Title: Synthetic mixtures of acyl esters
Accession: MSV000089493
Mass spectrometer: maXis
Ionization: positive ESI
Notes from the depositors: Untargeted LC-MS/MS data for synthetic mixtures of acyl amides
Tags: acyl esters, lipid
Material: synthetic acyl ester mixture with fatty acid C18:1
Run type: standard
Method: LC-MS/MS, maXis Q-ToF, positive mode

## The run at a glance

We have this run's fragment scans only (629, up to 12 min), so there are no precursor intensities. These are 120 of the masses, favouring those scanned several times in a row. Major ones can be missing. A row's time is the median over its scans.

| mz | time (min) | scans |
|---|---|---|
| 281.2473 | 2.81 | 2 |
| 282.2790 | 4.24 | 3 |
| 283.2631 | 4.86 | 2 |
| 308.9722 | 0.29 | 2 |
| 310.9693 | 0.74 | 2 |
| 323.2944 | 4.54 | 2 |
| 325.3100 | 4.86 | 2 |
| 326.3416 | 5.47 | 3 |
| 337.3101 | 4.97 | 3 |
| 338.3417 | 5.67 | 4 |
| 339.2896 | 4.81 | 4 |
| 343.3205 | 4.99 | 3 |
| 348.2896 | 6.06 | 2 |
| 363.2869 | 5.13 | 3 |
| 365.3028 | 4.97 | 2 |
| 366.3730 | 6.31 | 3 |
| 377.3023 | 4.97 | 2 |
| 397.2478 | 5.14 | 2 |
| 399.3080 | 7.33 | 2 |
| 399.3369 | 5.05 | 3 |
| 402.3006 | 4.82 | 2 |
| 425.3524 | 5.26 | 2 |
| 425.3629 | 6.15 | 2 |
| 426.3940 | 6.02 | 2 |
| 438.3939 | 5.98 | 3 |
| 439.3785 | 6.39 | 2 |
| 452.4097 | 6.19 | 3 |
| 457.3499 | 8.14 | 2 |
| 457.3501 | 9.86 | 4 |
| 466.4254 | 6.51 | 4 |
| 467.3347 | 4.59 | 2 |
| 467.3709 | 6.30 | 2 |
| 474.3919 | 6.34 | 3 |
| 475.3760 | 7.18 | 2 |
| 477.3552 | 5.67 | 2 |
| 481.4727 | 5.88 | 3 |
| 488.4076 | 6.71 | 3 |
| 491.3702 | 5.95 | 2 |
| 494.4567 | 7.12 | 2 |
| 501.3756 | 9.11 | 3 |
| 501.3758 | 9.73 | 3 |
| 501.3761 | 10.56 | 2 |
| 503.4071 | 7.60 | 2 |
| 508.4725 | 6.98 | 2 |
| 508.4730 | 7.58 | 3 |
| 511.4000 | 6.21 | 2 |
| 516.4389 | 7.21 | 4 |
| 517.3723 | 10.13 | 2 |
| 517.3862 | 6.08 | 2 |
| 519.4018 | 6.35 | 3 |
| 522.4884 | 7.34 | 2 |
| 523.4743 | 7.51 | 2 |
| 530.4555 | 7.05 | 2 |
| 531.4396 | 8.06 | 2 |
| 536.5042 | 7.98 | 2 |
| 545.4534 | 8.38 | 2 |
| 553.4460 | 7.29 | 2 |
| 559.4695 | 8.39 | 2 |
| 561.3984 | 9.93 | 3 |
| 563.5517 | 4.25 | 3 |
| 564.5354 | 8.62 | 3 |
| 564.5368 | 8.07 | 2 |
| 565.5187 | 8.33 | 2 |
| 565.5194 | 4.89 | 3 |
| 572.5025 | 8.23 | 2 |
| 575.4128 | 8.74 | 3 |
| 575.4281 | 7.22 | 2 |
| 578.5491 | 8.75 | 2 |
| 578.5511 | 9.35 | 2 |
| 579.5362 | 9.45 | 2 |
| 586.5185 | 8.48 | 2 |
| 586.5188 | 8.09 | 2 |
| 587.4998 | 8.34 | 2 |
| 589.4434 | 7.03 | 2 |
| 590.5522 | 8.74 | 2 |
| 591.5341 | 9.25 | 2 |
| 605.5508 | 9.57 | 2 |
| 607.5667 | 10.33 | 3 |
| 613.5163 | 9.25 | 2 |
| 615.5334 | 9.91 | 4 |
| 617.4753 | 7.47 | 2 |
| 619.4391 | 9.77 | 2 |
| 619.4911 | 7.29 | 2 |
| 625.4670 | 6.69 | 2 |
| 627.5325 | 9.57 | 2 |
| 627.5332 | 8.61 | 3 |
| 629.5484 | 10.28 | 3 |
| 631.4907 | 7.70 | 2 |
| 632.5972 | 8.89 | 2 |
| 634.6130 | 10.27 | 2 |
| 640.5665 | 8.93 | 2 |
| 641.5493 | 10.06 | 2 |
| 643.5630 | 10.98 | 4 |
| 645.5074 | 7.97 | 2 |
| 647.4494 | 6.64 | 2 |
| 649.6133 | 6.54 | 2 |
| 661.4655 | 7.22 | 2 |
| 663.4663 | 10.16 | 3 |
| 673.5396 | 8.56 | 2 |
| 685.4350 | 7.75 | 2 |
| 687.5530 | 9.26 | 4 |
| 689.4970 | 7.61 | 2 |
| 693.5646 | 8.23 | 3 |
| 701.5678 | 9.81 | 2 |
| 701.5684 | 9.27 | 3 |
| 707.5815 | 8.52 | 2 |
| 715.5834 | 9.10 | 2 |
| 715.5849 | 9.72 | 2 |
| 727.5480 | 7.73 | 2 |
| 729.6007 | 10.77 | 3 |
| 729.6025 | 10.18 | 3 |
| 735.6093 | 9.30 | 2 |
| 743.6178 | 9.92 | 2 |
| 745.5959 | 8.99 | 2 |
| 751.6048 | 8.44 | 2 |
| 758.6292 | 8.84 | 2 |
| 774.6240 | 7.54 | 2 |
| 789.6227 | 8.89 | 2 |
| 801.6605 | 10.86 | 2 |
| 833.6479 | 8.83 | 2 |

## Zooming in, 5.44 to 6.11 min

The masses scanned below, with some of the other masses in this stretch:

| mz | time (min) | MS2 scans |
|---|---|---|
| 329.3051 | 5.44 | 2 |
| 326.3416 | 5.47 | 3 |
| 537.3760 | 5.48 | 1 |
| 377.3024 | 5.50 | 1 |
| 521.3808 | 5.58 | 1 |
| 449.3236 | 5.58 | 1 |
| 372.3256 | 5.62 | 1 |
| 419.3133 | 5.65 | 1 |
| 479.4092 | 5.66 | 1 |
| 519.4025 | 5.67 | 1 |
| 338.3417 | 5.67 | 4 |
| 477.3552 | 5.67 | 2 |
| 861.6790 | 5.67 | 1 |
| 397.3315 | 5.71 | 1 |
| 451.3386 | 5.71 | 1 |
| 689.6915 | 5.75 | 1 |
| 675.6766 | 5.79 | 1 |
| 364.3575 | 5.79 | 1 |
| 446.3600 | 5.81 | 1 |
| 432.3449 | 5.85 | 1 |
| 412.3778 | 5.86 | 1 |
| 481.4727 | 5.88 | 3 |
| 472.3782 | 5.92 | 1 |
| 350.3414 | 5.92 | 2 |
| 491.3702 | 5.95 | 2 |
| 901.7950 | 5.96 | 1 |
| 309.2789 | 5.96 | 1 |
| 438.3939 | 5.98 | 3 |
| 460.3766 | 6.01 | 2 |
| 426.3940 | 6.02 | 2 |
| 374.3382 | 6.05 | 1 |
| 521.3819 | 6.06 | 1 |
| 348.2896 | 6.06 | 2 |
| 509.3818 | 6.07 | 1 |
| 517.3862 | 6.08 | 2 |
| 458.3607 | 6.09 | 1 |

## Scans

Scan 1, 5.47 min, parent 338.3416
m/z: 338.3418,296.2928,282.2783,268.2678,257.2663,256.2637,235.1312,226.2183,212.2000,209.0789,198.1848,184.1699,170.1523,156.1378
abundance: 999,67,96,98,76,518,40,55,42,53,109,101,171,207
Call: C22H44NO+; most likely C22H43NO as [M+H]+. No structure assigned. (p = 0.96).
Structure candidates for C22H43NO [M+H]+, most likely first: N-pentylheptadec-9-enamide, CCCCCCCC=CCCCCCCCC(=O)NCCCCC 0.29; amylamine-C17:1, CCCCCCC=CCCCCCCCCC(=O)NCCCCC 0.06; something else 0.65
Annotated peaks: m/z 338.3418 C22H44NO+ (precursor); m/z 282.2783 C18H36NO+; m/z 256.2637 C16H34NO+; m/z 212.2000 C13H26NO+; m/z 198.1848 C12H24NO+; m/z 184.1699 C11H22NO+; m/z 156.1378 C9H18NO+

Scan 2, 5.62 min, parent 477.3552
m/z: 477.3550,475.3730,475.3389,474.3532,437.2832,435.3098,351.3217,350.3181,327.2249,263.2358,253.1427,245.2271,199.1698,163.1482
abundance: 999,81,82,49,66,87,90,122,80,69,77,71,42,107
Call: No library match. Formula: undetermined. Small ions: 163.1482 C12H19+.

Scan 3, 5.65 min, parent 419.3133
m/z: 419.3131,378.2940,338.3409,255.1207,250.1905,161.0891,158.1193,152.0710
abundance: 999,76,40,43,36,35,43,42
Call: The ion is C24H44NaO4+. This ion alone may not settle the call.

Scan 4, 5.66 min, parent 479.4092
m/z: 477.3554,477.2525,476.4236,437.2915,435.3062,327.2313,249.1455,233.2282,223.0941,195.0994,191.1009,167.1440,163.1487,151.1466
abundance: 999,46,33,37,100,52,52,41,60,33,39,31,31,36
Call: The ion is C30H55O4+. A better scan would help confirm this. Much of the strong signal is not assigned to this ion.

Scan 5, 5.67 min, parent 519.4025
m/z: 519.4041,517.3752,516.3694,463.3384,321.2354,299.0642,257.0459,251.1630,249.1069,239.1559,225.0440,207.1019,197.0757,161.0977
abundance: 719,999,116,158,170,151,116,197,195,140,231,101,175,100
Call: Best ion formula, uncertain: C32H55O5+. A better scan would help confirm this.

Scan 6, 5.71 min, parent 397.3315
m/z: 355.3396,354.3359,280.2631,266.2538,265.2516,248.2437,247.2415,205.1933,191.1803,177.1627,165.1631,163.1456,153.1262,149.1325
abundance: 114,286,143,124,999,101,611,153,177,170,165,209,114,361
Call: C24H44O4, seen as [M+H]+: *OC(CCC)CC(=O)O with * = one 18:1 acyl chain. The chain is known only by its carbons and double bonds.
Annotated peaks: m/z 265.2516 C18H33O+; m/z 247.2415 C18H31+; m/z 177.1627 C13H21+; m/z 165.1631 C12H21+; m/z 153.1262 C10H17O+; m/z 149.1325 C11H17+

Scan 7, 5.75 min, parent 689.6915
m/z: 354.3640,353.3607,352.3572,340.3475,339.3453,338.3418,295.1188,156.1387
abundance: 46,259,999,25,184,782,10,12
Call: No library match. Tentative formulas, best first: C45H89N2O2+, score 0.39.

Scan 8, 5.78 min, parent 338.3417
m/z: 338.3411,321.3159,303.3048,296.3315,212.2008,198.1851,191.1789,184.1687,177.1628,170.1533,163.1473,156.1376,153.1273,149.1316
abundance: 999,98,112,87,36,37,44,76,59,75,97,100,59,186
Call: C22H44NO+; most likely C22H43NO as [M+H]+. No structure assigned. (p = 1.00).
Annotated peaks: m/z 338.3411 C22H44NO+ (precursor); m/z 303.3048 C22H39+; m/z 296.3315 C20H42N+; m/z 212.2008 C13H26NO+; m/z 198.1851 C12H24NO+; m/z 184.1687 C11H22NO+; m/z 177.1628 C13H21+; m/z 170.1533 C10H20NO+; m/z 163.1473 C12H19+; m/z 156.1376 C9H18NO+; m/z 153.1273 C10H17O+; m/z 149.1316 C11H17+

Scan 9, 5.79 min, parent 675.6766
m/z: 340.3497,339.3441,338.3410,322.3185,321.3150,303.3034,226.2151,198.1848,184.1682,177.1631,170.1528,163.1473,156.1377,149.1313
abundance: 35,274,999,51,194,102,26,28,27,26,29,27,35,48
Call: The ion is C44H87N2O2+. (p = 1.00). Likely class: Fatty Acyls.
Annotated peaks: m/z 338.3410 C22H44NO+; m/z 321.3150 C22H41O+; m/z 303.3034 C22H39+; m/z 149.1313 C11H17+

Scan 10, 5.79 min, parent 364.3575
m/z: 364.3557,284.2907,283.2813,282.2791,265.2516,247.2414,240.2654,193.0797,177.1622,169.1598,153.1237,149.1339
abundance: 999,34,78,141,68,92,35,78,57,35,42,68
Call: Best ion formula, uncertain: C24H46NO+.

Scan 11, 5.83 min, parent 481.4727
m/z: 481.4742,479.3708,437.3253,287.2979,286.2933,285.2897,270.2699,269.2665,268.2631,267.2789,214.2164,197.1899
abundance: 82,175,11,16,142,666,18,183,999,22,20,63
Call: C30H61N2O2+; most likely C30H60N2O2 as [M+H]+. No structure assigned. (p = 0.99). Likely class: Fatty Acyls.
Structure candidates for C30H60N2O2 [M+H]+, most likely first: CCCCCCCCCCCCC(=O)NCCCCNC(=O)CCCCCCCCCCCC (in silico) 0.13; something else 0.87
Annotated peaks: m/z 481.4742 C30H61N2O2+ (precursor); m/z 285.2897 C17H37N2O+; m/z 268.2631 C17H34NO+; m/z 197.1899 C13H25O+

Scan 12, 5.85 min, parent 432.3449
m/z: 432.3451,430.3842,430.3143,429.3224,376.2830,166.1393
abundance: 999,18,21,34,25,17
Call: Best ion formula, uncertain: C25H47NNaO3+. This ion alone may not settle the call.

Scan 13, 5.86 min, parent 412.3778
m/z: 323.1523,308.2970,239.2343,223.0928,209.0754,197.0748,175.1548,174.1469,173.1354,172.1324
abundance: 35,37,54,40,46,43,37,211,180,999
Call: Best ion formula, uncertain: C25H50NO3+. A better scan would help confirm this. (p = 0.59).
Annotated peaks: m/z 172.1324 C9H18NO2+

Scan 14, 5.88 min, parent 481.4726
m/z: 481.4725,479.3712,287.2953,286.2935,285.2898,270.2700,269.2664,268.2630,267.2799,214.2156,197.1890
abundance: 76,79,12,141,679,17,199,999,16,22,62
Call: C30H61N2O2+; most likely C30H60N2O2 as [M+H]+. No structure assigned. (p = 0.99). Likely class: Fatty Acyls.
Structure candidates for C30H60N2O2 [M+H]+, most likely first: CCCCCCCCCCCCC(=O)NCCCCNC(=O)CCCCCCCCCCCC (in silico) 0.13; something else 0.87
Annotated peaks: m/z 481.4725 C30H61N2O2+ (precursor); m/z 285.2898 C17H37N2O+; m/z 268.2630 C17H34NO+; m/z 197.1890 C13H25O+

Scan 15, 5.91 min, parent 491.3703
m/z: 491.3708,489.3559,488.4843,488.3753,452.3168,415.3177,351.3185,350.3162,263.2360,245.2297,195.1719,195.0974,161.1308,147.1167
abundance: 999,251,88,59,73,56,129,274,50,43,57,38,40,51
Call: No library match. Formula: undetermined. Small ions: 147.1167 C11H15+.

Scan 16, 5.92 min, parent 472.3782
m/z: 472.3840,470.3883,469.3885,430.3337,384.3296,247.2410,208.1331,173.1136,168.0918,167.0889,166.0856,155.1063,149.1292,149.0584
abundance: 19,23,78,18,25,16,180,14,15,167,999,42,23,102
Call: Best ion formula, uncertain: C30H50NO3+. (p = 0.80).
Annotated peaks: m/z 208.1331 C12H18NO2+; m/z 166.0856 C9H12NO2+; m/z 155.1063 C9H15O2+; m/z 149.0584 C9H9O2+

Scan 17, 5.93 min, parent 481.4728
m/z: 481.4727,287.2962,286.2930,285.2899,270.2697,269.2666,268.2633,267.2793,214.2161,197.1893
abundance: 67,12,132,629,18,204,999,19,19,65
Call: C30H61N2O2+; most likely C30H60N2O2 as [M+H]+. No structure assigned. (p = 0.99). Likely class: Fatty Acyls.
Structure candidates for C30H60N2O2 [M+H]+, most likely first: CCCCCCCCCCCCC(=O)NCCCCNC(=O)CCCCCCCCCCCC (in silico) 0.13; something else 0.87
Annotated peaks: m/z 481.4727 C30H61N2O2+ (precursor); m/z 285.2899 C17H37N2O+; m/z 268.2633 C17H34NO+; m/z 197.1893 C13H25O+

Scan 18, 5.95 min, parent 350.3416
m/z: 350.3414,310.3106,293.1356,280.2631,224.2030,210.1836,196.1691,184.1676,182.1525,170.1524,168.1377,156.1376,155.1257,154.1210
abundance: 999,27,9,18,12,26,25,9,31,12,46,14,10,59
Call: The ion is C23H44NO+.

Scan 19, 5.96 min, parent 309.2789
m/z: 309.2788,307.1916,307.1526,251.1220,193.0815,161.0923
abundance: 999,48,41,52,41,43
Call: Best ion formula, uncertain: C20H37O2+.

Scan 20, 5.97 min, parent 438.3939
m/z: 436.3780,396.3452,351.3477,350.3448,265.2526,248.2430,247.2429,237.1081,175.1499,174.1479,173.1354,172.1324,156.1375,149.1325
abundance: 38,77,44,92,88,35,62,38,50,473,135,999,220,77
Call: The ion is C27H52NO3+. (p = 0.95).
Annotated peaks: m/z 396.3452 C24H46NO3+; m/z 265.2526 C18H33O+; m/z 174.1479 C9H20NO2+; m/z 172.1324 C9H18NO2+; m/z 156.1375 C9H18NO+; m/z 149.1325 C11H17+

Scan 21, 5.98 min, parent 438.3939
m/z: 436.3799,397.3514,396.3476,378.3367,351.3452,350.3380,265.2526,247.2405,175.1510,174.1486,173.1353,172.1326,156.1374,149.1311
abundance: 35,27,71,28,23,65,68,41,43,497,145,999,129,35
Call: The ion is C27H52NO3+. (p = 0.95).
Annotated peaks: m/z 396.3476 C24H46NO3+; m/z 265.2526 C18H33O+; m/z 247.2405 C18H31+; m/z 174.1486 C9H20NO2+; m/z 172.1326 C9H18NO2+; m/z 156.1374 C9H18NO+

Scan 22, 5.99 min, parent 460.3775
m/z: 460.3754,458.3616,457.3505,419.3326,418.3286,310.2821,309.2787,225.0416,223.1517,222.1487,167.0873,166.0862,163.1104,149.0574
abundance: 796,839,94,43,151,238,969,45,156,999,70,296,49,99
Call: The ion is C27H51NNaO3+. This ion alone may not settle the call. (p = 0.93).
Annotated peaks: m/z 460.3754 C27H51NNaO3+ (precursor); m/z 418.3286 C24H45NNaO3+; m/z 309.2787 C20H37O2+; m/z 222.1487 C13H20NO2+; m/z 166.0862 C9H12NO2+; m/z 149.0574 C7H10NaO2+

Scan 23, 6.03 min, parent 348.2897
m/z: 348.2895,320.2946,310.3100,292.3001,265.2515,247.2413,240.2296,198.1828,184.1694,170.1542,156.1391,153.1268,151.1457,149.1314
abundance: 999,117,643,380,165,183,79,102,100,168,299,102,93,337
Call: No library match. Formula: undetermined. Neutral losses: CO to 320.2946. Small ions: 170.1542 C10H20NO+, 153.1268 C10H17O+.

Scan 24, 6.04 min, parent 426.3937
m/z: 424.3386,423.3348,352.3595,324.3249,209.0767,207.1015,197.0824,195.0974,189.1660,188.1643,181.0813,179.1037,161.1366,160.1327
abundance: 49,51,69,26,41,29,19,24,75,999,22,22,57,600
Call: Best ion formula, uncertain: C26H52NO3+. (p = 0.73).
Structure candidates for C26H51NO3 [M+H]+, most likely first: CCCCCCCCCCCCCCCCCC(=O)NC(CCCCCC)C(=O)O (in silico) 0.13; something else 0.87
Annotated peaks: m/z 188.1643 C10H22NO2+; m/z 160.1327 C8H18NO2+

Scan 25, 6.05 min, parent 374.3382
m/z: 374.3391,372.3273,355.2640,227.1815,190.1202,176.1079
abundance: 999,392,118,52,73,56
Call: Best ion formula, uncertain: C23H45NNaO+. This ion alone may not settle the call.

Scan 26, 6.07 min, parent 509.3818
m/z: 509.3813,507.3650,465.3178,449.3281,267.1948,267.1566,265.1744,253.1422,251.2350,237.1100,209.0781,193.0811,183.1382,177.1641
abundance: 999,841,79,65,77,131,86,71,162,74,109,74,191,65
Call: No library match. Formula: undetermined.

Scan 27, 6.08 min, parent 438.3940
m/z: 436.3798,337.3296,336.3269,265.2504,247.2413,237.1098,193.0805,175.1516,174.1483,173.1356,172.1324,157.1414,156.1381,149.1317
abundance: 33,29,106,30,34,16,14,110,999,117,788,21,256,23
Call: The ion is C27H52NO3+. (p = 0.95).
Annotated peaks: m/z 174.1483 C9H20NO2+; m/z 172.1324 C9H18NO2+; m/z 156.1381 C9H18NO+

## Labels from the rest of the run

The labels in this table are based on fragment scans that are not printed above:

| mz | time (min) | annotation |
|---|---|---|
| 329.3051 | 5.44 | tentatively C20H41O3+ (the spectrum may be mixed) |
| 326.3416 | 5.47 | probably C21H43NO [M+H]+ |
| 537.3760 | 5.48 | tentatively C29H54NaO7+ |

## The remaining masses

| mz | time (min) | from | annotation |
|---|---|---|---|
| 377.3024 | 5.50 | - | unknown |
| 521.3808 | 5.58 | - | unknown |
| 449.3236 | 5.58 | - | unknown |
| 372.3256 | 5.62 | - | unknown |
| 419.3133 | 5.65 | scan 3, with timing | probably [M+Na]+ of the molecule that gives 397.3315 (C24H44O4) |
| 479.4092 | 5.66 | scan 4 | probably C30H55O4+ (the spectrum may be mixed) |
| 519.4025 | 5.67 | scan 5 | tentatively C32H55O5+ |
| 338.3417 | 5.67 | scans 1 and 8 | probably C22H43NO [M+H]+ |
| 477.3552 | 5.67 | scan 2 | unknown |
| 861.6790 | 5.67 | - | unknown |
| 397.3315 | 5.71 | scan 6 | probably C24H44O4 [M+H]+ |
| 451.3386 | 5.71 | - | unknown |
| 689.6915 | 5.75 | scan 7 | unknown |
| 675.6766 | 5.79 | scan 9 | C44H87N2O2+ |
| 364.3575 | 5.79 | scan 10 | tentatively C24H46NO+ |
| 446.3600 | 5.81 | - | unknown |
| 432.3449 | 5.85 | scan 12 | tentatively C25H47NNaO3+ |
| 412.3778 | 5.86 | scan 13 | tentatively C25H50NO3+ |
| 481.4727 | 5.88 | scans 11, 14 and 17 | probably C30H60N2O2 [M+H]+ |
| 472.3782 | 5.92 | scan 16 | tentatively C30H50NO3+ |
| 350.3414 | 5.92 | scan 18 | probably C23H44NO+ |
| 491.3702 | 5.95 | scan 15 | unknown |
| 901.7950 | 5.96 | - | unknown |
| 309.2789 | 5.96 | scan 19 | tentatively C20H37O2+ |
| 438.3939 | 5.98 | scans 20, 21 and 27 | C27H52NO3+ |
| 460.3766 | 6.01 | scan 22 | probably C27H51NNaO3+ |
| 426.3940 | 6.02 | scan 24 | tentatively C26H52NO3+ |
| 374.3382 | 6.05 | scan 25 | tentatively C23H45NNaO+ |
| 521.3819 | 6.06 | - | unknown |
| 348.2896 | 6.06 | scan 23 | unknown |
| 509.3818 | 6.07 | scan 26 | unknown |
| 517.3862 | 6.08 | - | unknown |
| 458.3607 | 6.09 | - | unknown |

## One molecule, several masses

- At 5.71 min, 2 masses probably come from one molecule, C24H44O4: 397.3315 [M+H]+ and 419.3133 [M+Na]+.